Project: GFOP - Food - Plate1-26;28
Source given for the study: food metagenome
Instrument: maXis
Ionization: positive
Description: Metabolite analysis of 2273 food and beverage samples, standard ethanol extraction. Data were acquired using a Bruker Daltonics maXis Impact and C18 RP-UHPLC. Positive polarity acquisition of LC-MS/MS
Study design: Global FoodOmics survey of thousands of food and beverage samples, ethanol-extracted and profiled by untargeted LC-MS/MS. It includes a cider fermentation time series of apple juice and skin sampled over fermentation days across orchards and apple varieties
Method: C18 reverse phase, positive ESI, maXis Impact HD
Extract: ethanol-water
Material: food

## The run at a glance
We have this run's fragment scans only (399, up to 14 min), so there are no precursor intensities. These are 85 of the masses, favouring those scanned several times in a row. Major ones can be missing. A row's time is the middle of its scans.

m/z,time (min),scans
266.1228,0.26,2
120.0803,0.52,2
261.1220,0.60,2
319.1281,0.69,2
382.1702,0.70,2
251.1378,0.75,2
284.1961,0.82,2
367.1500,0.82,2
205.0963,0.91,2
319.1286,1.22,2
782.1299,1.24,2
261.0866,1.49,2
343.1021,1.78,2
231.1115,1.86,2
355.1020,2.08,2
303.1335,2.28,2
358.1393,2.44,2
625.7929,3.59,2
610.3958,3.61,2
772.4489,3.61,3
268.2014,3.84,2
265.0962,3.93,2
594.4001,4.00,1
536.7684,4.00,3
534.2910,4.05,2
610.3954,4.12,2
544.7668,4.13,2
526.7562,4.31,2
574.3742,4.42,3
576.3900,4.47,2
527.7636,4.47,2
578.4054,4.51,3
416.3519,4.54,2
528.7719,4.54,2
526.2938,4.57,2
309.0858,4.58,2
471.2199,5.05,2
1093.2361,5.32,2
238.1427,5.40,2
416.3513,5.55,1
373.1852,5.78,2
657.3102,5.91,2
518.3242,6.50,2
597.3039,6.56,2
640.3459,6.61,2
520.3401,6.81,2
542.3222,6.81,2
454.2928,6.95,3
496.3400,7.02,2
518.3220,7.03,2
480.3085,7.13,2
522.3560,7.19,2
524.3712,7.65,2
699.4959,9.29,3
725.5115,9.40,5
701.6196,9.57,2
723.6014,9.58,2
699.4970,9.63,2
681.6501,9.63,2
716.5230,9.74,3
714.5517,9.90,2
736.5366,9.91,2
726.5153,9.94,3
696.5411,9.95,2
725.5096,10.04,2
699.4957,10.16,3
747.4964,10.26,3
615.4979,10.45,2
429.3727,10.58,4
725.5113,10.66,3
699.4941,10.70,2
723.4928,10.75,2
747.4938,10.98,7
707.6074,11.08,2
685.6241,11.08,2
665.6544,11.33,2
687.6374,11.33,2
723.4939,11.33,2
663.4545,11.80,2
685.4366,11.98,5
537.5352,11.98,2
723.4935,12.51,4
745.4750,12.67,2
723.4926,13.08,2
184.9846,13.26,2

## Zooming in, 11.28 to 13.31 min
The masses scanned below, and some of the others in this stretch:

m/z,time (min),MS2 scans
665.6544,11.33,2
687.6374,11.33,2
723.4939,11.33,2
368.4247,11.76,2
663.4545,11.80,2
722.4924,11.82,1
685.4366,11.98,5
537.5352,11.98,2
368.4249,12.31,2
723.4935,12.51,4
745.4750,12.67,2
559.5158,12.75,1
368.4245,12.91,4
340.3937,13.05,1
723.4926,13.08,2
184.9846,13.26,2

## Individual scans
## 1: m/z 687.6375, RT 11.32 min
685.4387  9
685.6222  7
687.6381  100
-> Ion formula C42H84N2NaO3+; adduct and structure open. This ion alone may not settle the call.

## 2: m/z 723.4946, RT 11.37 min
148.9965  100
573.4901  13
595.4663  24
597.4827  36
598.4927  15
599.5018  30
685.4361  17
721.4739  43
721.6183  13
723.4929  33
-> [M+Na]+ of C39H73O8P; a weak lead is CCCCCC=CCC=CCCCCCCCC(=O)OCC(COP(=O)(O)OCC)OC(=O)CCCCCCCCCCCCCCC or something close to it. Class: Glycerophospholipids.
Peak formulas, by exact mass:
  723.4929: C39H73NaO8P+ (precursor)
  599.5018: C37H68NaO4+
  573.4901: C37H65O4+
  148.9965: C2H7NaO4P+

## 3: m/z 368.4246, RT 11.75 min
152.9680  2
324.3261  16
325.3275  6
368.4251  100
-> Best ion formula, uncertain: C25H54N+.

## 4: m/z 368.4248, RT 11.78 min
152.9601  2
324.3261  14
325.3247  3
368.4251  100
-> Best ion formula, uncertain: C25H54N+.

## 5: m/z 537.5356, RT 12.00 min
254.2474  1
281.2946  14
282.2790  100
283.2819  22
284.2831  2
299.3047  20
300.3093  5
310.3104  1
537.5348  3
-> [M+H]+ of C34H68N2O2; a weak lead is N-[2-(hexadecanoylamino)ethyl]hexadecanamide, CCCCCCCCCCCCCCCC(=O)NCCNC(=O)CCCCCCCCCCCCCCC or something close to it. Class: Fatty Acyls.
Peak formulas, by exact mass:
  537.5348: C34H69N2O2+ (precursor)
  299.3047: C18H39N2O+
  282.2790: C18H36NO+
  281.2946: C18H37N2+

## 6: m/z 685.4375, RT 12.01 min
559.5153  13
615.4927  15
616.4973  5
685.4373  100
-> Best ion formula, uncertain: C42H63NaO4P+. This ion alone may not settle the call.

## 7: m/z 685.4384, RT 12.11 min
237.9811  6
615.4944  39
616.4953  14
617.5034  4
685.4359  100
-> Reads as siloxane background ion. A better scan would help confirm this.

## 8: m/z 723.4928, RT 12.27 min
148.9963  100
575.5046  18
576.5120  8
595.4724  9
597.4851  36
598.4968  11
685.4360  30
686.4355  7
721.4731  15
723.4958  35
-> [M+Na]+ of C39H73O8P; a weak lead is CCCCCC=CCC=CCCCCCCCC(=O)OCC(COP(=O)(O)OCC)OC(=O)CCCCCCCCCCCCCCC or something close to it. Class: Glycerophospholipids.
Peak formulas, by exact mass:
  723.4958: C39H73NaO8P+ (precursor)
  595.4724: C32H68O7P+
  575.5046: C37H67O4+
  148.9963: C2H7NaO4P+

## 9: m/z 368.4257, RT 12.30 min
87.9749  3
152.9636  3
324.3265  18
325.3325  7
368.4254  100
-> Best ion formula, uncertain: C25H54N+.

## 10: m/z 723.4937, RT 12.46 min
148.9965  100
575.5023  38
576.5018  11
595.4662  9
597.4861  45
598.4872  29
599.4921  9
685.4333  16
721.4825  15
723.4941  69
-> [M+Na]+ of C39H73O8P; a weak lead is CCCCCC=CCC=CCCCCCCCC(=O)OCC(COP(=O)(O)OCC)OC(=O)CCCCCCCCCCCCCCC or something close to it. Class: Glycerophospholipids.
Peak formulas, by exact mass:
  723.4941: C39H73NaO8P+ (precursor)
  148.9965: C2H7NaO4P+

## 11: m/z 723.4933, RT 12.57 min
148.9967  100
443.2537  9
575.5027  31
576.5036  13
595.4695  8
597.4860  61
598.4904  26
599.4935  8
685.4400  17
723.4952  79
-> [M+Na]+ of C39H73O8P; a weak lead is CCCCCC=CCC=CCCCCCCCC(=O)OCC(COP(=O)(O)OCC)OC(=O)CCCCCCCCCCCCCCC or something close to it. Class: Glycerophospholipids.
Peak formulas, by exact mass:
  723.4952: C39H73NaO8P+ (precursor)
  148.9967: C2H7NaO4P+

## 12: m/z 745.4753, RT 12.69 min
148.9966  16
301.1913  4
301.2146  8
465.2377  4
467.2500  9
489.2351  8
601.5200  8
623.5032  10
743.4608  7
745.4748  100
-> Ion C41H71NaO8P+, likely [M+Na]+ of C41H71O8P; structure open. Class: Glycerophospholipids. A better scan would help confirm this.
Peak formulas, by exact mass:
  745.4748: C41H71NaO8P+ (precursor)
  623.5032: C39H68NaO4+
  601.5200: C39H69O4+
  489.2351: C25H39NaO6P+
  148.9966: C2H7NaO4P+

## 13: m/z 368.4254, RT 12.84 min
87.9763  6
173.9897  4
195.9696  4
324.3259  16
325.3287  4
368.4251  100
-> Best ion formula, uncertain: C25H54N+.

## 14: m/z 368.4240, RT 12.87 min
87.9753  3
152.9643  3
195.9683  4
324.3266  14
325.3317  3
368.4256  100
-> Best ion formula, uncertain: C25H54N+.

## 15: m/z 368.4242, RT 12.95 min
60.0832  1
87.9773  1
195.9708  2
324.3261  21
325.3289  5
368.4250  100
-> Best ion formula, uncertain: C25H54N+. A better scan would help confirm this.

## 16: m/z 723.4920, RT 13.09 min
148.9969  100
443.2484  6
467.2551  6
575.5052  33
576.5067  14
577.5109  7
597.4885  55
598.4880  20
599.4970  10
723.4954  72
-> [M+Na]+ of C39H73O8P; a weak lead is CCCCCC=CCC=CCCCCCCCC(=O)OCC(COP(=O)(O)OCC)OC(=O)CCCCCCCCCCCCCCC or something close to it. Class: Glycerophospholipids.
Peak formulas, by exact mass:
  723.4954: C39H73NaO8P+ (precursor)
  599.4970: C37H68NaO4+
  575.5052: C37H67O4+
  443.2484: C21H41NaO6P+
  148.9969: C2H7NaO4P+

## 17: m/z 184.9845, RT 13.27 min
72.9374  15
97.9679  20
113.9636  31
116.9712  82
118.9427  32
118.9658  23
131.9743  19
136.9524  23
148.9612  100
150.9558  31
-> Reads as inorganic or metal-containing ion.

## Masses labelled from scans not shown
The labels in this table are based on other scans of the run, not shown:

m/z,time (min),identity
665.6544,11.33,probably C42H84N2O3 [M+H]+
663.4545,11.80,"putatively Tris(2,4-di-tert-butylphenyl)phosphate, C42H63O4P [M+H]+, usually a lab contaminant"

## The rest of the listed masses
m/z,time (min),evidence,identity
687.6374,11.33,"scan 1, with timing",probably [M+Na]+ of the molecule that gives 665.6544 (C42H84N2O3)
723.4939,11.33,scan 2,"tentatively CCCCCC=CCC=CCCCCCCCC(=O)OCC(COP(=O)(O)OCC)OC(=O)CCCCCCCCCCCCCCC or an isomer, C39H73O8P [M+Na]+"
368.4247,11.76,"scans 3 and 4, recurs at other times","tentatively C25H54N+ (perhaps background, or a peak's tail)"
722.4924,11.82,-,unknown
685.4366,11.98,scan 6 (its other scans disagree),tentatively C42H63NaO4P+
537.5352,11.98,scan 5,"tentatively N-[2-(hexadecanoylamino)ethyl]hexadecanamide or an isomer, C34H68N2O2 [M+H]+, usually a lab contaminant"
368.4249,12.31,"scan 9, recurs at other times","tentatively C25H54N+ (perhaps background, or a peak's tail)"
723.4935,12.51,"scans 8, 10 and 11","tentatively CCCCCC=CCC=CCCCCCCCC(=O)OCC(COP(=O)(O)OCC)OC(=O)CCCCCCCCCCCCCCC or an isomer, C39H73O8P [M+Na]+"
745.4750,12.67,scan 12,probably C41H71O8P [M+Na]+
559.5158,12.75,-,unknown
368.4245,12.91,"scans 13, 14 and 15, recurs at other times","tentatively C25H54N+ (perhaps background, or a peak's tail)"
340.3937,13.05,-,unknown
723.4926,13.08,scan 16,"tentatively CCCCCC=CCC=CCCCCCCCC(=O)OCC(COP(=O)(O)OCC)OC(=O)CCCCCCCCCCCCCCC or an isomer, C39H73O8P [M+Na]+"
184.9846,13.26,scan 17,probably an inorganic or metal-containing ion

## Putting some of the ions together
- At 11.33 min, 2 masses probably come from one molecule, C42H84N2O3: 665.6544 [M+H]+ and 687.6374 [M+Na]+.